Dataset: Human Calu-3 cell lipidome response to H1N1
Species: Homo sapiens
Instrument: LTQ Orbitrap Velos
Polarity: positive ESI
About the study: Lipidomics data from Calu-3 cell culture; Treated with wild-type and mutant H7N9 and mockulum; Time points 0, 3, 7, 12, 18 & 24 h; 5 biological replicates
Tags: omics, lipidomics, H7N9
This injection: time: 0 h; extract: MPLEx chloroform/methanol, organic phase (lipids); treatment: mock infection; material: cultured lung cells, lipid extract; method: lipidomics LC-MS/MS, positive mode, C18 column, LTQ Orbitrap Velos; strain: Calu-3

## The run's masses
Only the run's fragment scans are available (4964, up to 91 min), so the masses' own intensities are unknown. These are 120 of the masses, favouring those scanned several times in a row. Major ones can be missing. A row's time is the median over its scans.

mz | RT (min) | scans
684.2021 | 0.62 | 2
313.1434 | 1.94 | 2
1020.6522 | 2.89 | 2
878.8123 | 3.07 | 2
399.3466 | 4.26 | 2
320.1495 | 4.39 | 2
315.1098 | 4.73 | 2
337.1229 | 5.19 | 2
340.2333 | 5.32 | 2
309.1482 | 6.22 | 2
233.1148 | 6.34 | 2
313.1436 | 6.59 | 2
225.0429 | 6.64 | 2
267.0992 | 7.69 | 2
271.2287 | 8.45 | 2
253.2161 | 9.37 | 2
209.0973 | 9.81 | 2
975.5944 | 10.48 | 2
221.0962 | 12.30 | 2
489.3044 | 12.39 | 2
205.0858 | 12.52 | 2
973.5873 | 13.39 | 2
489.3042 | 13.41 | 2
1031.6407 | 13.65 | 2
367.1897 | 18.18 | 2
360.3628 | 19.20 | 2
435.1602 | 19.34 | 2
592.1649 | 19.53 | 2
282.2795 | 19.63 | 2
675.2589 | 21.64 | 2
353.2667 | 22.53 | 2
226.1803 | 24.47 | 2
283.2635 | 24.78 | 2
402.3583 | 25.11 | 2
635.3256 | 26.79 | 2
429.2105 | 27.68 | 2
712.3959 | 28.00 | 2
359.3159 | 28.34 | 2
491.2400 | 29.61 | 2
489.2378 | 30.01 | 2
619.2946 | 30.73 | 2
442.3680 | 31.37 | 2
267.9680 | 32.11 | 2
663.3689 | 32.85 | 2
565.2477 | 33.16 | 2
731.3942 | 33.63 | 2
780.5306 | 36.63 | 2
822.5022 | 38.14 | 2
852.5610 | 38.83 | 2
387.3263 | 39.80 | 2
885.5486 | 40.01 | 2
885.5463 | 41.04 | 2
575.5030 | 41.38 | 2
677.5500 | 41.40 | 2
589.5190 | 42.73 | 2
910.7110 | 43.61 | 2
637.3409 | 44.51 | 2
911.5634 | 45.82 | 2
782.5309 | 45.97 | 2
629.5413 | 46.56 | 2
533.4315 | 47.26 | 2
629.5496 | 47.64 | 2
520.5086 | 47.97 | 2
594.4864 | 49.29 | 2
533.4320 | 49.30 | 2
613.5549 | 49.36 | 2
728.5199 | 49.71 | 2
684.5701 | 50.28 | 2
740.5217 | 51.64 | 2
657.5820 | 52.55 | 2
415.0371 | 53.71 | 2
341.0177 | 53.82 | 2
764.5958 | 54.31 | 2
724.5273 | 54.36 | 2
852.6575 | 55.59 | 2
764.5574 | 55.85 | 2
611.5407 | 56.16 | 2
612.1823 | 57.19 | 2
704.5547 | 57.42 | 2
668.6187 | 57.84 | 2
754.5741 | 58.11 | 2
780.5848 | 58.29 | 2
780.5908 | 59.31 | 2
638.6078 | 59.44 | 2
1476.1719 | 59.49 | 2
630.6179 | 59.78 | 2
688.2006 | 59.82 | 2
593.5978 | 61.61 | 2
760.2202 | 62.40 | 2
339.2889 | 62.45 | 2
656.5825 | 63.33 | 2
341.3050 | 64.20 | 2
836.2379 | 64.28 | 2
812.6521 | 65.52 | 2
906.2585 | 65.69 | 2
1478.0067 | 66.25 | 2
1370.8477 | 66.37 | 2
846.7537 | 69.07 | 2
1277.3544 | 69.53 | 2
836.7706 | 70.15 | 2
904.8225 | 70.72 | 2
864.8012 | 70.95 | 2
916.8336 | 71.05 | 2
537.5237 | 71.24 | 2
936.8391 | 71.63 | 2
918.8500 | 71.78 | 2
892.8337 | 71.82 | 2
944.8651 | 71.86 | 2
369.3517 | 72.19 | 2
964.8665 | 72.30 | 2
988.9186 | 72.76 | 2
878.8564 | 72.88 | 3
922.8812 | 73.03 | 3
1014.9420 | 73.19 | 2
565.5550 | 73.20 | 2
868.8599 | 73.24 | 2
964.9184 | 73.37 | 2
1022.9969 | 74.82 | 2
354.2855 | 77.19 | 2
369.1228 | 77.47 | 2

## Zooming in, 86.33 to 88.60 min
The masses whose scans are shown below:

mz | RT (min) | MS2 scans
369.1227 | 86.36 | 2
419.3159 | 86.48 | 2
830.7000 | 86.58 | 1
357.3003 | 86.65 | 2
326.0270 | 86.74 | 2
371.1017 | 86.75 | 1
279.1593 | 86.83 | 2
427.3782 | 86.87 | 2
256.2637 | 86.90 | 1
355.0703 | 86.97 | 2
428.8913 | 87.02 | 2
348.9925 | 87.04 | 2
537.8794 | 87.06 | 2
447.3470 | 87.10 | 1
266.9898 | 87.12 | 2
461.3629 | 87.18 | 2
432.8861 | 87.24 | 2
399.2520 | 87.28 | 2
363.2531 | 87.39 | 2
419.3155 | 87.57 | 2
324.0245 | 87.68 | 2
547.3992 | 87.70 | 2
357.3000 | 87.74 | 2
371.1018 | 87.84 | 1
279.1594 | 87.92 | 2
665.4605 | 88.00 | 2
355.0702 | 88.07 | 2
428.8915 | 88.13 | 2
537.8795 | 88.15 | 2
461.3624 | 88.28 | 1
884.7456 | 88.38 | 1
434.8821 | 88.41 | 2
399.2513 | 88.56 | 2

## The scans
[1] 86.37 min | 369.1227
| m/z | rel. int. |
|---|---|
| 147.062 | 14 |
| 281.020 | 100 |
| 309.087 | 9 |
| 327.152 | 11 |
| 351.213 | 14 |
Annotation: Reads as siloxane background ion. A better scan would help confirm this. (p = 0.93)

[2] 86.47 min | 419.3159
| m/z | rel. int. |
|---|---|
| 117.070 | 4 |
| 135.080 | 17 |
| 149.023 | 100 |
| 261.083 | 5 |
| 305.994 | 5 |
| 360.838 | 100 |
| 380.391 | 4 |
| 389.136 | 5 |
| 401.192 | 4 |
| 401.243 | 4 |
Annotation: Ion C26H43O4+, likely [M+H]+ of C26H42O4; structure open. (p = 0.85).
Peak formulas, by exact mass:
  m/z 117.070 C9H9+
  m/z 135.080 C9H11O+
  m/z 149.023 C8H5O3+

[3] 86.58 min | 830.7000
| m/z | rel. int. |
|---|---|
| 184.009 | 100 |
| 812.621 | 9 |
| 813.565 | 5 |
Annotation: Tentative composition C48H97NO7P+. A better scan would help confirm this. Much of the strong signal is not assigned to this ion.

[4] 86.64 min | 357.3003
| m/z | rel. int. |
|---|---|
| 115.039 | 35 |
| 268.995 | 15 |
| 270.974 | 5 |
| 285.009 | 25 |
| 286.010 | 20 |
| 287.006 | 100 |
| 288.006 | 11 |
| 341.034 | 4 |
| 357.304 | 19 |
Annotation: Ion C21H41O4+, likely [M+H]+ of C21H40O4; structure open.

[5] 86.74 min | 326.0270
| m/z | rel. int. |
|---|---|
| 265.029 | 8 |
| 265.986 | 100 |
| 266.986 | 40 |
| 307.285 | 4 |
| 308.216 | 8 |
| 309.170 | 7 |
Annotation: Reads as inorganic or metal-containing ion. A better scan would help confirm this. (p = 0.78)

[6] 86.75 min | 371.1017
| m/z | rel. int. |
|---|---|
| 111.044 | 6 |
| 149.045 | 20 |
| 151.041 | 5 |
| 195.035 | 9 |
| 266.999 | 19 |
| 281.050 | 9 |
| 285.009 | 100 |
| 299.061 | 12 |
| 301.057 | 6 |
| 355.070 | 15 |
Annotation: Low-mass fragments fit 149.045 C5H9O5+, 111.044 C6H7O2+.

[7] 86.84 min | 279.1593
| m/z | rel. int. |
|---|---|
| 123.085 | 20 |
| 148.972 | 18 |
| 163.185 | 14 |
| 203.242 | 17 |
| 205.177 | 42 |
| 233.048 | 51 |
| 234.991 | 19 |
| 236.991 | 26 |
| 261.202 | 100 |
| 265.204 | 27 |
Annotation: The ion is C16H23O4+. A better scan would help confirm this.

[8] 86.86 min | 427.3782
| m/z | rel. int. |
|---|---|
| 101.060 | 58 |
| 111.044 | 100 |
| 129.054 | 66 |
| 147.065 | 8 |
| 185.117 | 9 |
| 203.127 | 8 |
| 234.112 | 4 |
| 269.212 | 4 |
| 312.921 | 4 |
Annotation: Ion C26H51O4+, likely [M+H]+ of C26H50O4; structure open. (p = 0.97). Class: Fatty Acyls.
Peak formulas, by exact mass:
  m/z 101.060 C5H9O2+
  m/z 111.044 C6H7O2+
  m/z 129.054 C6H9O3+
  m/z 147.065 C6H11O4+
  m/z 185.117 C10H17O3+
  m/z 203.127 C10H19O4+
  m/z 269.212 C16H29O3+
Structure candidates for C26H50O4 [M+H]+, most likely first:
  bis(8-methylnonyl) hexanedioate, CC(C)CCCCCCCOC(=O)CCCCC(=O)OCCCCCCCC(C)C, p=21%
  didecyl hexanedioate, CCCCCCCCCCOC(=O)CCCCC(=O)OCCCCCCCCCC, p=8%
  bis(5-methyl-2-propan-2-ylhexyl) hexanedioate, CC(C)CCC(COC(=O)CCCCC(=O)OCC(CCC(C)C)C(C)C)C(C)C, p=3%
  not listed, p=68%

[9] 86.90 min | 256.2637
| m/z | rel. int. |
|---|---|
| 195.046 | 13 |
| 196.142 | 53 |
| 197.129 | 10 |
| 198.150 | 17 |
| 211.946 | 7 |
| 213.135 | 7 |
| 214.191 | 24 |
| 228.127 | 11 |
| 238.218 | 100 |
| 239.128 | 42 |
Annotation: Tentative composition C16H34NO+. Much of the strong signal is not assigned to this ion.

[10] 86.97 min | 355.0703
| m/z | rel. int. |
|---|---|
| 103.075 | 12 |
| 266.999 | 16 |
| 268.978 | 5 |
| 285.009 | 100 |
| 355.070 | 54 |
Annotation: Reads as siloxane background ion. (p = 0.95)

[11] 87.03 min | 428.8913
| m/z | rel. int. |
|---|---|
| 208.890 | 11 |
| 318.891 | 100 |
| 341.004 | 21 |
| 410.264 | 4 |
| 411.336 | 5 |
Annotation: The ion is C9H16Cl6O4P+. A better scan would help confirm this.

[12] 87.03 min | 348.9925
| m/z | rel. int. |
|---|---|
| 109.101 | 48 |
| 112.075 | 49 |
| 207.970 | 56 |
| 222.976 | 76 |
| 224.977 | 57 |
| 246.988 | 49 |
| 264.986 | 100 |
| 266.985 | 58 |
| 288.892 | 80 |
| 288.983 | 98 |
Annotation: Reads as inorganic or metal-containing ion. A better scan would help confirm this. (p = 0.78)

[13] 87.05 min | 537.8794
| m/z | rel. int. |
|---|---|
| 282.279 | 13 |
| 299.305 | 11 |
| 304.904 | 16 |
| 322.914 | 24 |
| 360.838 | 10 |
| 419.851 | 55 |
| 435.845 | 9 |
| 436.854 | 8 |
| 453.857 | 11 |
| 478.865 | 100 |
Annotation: Reads as inorganic or metal-containing ion. (p = 0.80)

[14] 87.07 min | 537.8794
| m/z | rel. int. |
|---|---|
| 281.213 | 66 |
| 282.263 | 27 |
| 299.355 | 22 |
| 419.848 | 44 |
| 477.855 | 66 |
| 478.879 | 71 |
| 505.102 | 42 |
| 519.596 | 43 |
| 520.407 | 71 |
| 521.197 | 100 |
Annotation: Reads as inorganic or metal-containing ion. A better scan would help confirm this. (p = 0.78)

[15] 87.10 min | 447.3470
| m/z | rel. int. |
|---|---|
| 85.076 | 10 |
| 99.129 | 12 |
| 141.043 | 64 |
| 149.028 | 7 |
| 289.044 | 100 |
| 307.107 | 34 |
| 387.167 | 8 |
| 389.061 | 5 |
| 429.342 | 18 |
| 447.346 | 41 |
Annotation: Tentative composition C28H47O4+. Much of the strong signal is not assigned to this ion.

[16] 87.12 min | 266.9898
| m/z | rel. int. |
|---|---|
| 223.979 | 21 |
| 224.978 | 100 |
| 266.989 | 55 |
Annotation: Reads as inorganic or metal-containing ion. (p = 0.80)

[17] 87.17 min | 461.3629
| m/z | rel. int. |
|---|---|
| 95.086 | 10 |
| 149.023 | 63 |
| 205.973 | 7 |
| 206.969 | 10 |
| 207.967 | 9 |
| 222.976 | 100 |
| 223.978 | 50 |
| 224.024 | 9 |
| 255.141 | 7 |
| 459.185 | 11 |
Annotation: Tentative composition C29H49O4+. A better scan would help confirm this.

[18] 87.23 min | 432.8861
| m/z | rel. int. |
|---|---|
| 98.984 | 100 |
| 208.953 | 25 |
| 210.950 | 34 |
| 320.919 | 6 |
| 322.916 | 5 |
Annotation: Reads as inorganic or metal-containing ion. (p = 0.80)

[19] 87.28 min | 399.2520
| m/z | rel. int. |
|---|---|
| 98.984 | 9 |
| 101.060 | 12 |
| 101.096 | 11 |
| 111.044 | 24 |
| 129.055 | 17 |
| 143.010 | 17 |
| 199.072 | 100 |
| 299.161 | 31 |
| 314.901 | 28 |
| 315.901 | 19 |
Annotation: Likely Tri(butoxyethyl)phosphate, CCCCOCCOP(=O)(OCCOCCCC)OCCOCCCC or a close isomer (C18H39O7P, [M+H]+). (p = 0.86). Class: Organic phosphoric acids and derivatives.
Peak formulas, by exact mass:
  m/z 98.984 H4O4P+
  m/z 101.060 C5H9O2+
  m/z 101.096 C6H13O+
  m/z 111.044 C6H7O2+
  m/z 129.055 C6H9O3+
  m/z 143.010 C2H8O5P+
  m/z 199.072 C6H16O5P+
  m/z 299.161 C12H28O6P+
Structure candidates for C18H39O7P [M+H]+, most likely first:
  Tri(butoxyethyl)phosphate, CCCCOCCOP(=O)(OCCOCCCC)OCCOCCCC, p=43%
  not listed, p=57%

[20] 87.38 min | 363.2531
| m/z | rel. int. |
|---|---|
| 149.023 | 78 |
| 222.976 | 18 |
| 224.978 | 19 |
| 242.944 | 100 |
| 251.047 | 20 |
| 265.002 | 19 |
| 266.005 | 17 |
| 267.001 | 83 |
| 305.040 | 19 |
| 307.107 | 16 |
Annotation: Tentative composition C22H35O4+. Much of the strong signal is not assigned to this ion.

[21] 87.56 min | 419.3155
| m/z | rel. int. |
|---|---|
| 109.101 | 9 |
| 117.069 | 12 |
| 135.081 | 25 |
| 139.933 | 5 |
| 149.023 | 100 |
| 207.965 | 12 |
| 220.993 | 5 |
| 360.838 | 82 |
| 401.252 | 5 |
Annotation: Ion C26H43O4+, likely [M+H]+ of C26H42O4; structure open. (p = 0.85).
Peak formulas, by exact mass:
  m/z 109.101 C8H13+
  m/z 117.069 C9H9+
  m/z 135.081 C9H11O+
  m/z 149.023 C8H5O3+

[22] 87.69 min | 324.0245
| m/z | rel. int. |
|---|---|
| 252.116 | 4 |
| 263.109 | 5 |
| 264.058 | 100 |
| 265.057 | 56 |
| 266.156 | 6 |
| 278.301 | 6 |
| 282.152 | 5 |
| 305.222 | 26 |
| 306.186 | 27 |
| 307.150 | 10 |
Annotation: Reads as inorganic or metal-containing ion. A better scan would help confirm this. (p = 0.78)

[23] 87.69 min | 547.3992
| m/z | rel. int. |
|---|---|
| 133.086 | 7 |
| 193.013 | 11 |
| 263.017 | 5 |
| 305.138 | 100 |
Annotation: Ion C33H55O6+, likely [M+H]+ of C33H54O6; structure open. (p = 0.95). Class: Benzene and substituted derivatives.
Peak formulas, by exact mass:
  m/z 193.013 C9H5O5+
  m/z 305.138 C17H21O5+
Structure candidates for C33H54O6 [M+H]+, most likely first:
  Tris(2-ethylhexyl)trimellitate, CCCCC(CC)COC(=O)c1ccc(C(=O)OCC(CC)CCCC)c(C(=O)OCC(CC)CCCC)c1, p=25%
  trioctyl benzene-1,2,4-tricarboxylate, CCCCCCCCOC(=O)c1ccc(C(=O)OCCCCCCCC)c(C(=O)OCCCCCCCC)c1, p=19%
  tris(6-methylheptyl) benzene-1,2,4-tricarboxylate, CC(C)CCCCCOC(=O)c1ccc(C(=O)OCCCCCC(C)C)c(C(=O)OCCCCCC(C)C)c1, p=5%
  not listed, p=51%

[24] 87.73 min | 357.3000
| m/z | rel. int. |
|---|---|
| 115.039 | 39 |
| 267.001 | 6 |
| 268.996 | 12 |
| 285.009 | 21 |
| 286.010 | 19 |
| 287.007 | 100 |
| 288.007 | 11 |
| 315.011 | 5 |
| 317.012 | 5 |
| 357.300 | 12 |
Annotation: Ion C21H41O4+, likely [M+H]+ of C21H40O4; structure open.

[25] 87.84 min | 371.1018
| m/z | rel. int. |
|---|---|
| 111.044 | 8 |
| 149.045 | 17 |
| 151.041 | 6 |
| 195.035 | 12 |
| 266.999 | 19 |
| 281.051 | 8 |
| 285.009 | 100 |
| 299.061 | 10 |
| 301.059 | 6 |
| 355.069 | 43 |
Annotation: Low-mass fragments fit 111.044 C6H7O2+.

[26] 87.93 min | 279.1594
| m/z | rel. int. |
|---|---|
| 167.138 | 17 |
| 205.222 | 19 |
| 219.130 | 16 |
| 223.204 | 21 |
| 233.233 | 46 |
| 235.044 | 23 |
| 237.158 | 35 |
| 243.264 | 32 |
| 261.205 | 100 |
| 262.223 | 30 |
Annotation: The ion is C16H23O4+. A better scan would help confirm this.

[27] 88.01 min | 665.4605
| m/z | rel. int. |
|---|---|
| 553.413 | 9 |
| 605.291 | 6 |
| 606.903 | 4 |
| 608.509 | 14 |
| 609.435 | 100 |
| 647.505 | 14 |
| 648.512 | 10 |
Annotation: Tentative composition C42H64O4P+. What was isolated is the M+2 isotope of that ion.

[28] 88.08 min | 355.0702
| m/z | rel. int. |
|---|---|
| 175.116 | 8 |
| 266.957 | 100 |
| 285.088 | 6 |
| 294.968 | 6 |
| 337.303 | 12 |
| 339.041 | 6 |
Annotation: Reads as siloxane background ion. A better scan would help confirm this. (p = 0.93)

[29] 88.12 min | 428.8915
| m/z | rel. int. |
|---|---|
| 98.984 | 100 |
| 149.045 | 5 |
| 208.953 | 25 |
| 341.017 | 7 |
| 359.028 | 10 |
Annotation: Likely Tris(1,3-dichloro-2-propyl) phosphate, O=P(OC(CCl)CCl)(OC(CCl)CCl)OC(CCl)CCl or a close isomer (C9H15Cl6O4P, [M+H]+). (p = 0.77). Class: Organic phosphoric acids and derivatives.
Peak formulas, by exact mass:
  m/z 208.953 C3H8Cl2O4P+
Structure candidates for C9H15Cl6O4P [M+H]+, most likely first:
  Tris(1,3-dichloro-2-propyl) phosphate, O=P(OC(CCl)CCl)(OC(CCl)CCl)OC(CCl)CCl, p=40%
  not listed, p=60%

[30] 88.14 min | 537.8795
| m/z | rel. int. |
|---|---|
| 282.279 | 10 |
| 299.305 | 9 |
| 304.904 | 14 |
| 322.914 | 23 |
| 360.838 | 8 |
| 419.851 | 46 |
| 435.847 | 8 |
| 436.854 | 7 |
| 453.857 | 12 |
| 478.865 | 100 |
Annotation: Reads as inorganic or metal-containing ion. (p = 0.80)

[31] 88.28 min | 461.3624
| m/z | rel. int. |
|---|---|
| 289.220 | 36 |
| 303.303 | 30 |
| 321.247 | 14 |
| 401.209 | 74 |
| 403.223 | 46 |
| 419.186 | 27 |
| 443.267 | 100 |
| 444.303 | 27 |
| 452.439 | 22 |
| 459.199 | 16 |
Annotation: Tentative composition C29H49O4+. Much of the strong signal is not assigned to this ion.

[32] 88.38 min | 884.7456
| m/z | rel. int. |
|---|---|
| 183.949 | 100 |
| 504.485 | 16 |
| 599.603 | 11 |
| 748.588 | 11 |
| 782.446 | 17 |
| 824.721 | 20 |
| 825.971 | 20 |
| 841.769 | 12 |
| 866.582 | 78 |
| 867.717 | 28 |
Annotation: Losses from the precursor: NH3 to 867.717, C2H4O2 to 824.721.

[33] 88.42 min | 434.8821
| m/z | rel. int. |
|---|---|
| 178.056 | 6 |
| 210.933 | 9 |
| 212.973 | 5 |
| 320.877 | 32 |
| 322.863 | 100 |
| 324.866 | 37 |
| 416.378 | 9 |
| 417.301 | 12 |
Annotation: Reads as inorganic or metal-containing ion. (p = 0.80)

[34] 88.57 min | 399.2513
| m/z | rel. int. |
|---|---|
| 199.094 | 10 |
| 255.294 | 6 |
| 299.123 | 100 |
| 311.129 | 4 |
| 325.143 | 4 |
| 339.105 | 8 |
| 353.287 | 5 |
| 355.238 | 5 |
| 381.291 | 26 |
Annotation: The ion is C18H40O7P+. A better scan would help confirm this.

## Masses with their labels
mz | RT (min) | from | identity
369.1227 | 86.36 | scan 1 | probably a siloxane background ion
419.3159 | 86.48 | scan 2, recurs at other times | probably C26H42O4 [M+H]+ (perhaps background, or a peak's tail)
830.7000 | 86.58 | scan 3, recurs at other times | tentatively C48H97NO7P+ (the spectrum may be mixed) (perhaps background, or a peak's tail)
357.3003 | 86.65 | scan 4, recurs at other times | probably C21H40O4 [M+H]+ (perhaps background, or a peak's tail)
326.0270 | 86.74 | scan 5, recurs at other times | probably an inorganic or metal-containing ion (perhaps background, or a peak's tail)
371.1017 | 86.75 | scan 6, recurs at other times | no label (perhaps background, or a peak's tail)
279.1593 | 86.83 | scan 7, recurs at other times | probably C16H23O4+ (perhaps background, or a peak's tail)
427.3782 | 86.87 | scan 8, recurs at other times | probably C26H50O4 [M+H]+ (perhaps background, or a peak's tail)
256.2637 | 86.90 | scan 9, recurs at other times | tentatively C16H34NO+ (the spectrum may be mixed) (perhaps background, or a peak's tail)
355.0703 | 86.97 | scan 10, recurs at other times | probably a siloxane background ion (perhaps background, or a peak's tail)
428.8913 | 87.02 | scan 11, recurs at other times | probably C9H16Cl6O4P+ (perhaps background, or a peak's tail)
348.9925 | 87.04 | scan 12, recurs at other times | probably an inorganic or metal-containing ion (perhaps background, or a peak's tail)
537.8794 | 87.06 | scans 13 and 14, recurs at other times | probably an inorganic or metal-containing ion (perhaps background, or a peak's tail)
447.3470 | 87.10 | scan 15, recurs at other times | tentatively C28H47O4+ (the spectrum may be mixed) (perhaps background, or a peak's tail)
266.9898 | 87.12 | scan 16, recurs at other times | probably an inorganic or metal-containing ion (perhaps background, or a peak's tail)
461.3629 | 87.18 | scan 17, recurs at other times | tentatively C29H49O4+ (perhaps background, or a peak's tail)
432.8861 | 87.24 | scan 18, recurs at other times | probably an inorganic or metal-containing ion (perhaps background, or a peak's tail)
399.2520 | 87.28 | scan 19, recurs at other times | likely Tri(butoxyethyl)phosphate or an isomer, C18H39O7P [M+H]+, usually a lab contaminant (perhaps background, or a peak's tail)
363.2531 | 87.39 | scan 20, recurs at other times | tentatively C22H35O4+ (the spectrum may be mixed) (perhaps background, or a peak's tail)
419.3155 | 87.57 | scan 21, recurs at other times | probably C26H42O4 [M+H]+ (perhaps background, or a peak's tail)
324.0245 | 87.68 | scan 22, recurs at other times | probably an inorganic or metal-containing ion (perhaps background, or a peak's tail)
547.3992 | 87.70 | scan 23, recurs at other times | probably C33H54O6 [M+H]+ (perhaps background, or a peak's tail)
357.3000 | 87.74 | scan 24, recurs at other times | probably C21H40O4 [M+H]+ (perhaps background, or a peak's tail)
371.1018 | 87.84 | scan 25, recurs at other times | no label (perhaps background, or a peak's tail)
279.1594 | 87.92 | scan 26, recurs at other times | probably C16H23O4+ (perhaps background, or a peak's tail)
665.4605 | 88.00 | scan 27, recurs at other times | perhaps an isotope peak of C42H64O4P+ (perhaps background, or a peak's tail)
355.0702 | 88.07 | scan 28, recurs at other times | probably a siloxane background ion (perhaps background, or a peak's tail)
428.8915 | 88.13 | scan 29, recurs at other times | likely Tris(1,3-dichloro-2-propyl) phosphate or an isomer, C9H15Cl6O4P [M+H]+, usually a lab contaminant (perhaps background, or a peak's tail)
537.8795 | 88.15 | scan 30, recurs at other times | probably an inorganic or metal-containing ion (perhaps background, or a peak's tail)
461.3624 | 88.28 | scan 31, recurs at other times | tentatively C29H49O4+ (the spectrum may be mixed) (perhaps background, or a peak's tail)
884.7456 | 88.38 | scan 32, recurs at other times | no label (perhaps background, or a peak's tail)
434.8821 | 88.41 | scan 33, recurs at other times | probably an inorganic or metal-containing ion (perhaps background, or a peak's tail)
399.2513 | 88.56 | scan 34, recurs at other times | probably C18H40O7P+ (perhaps background, or a peak's tail)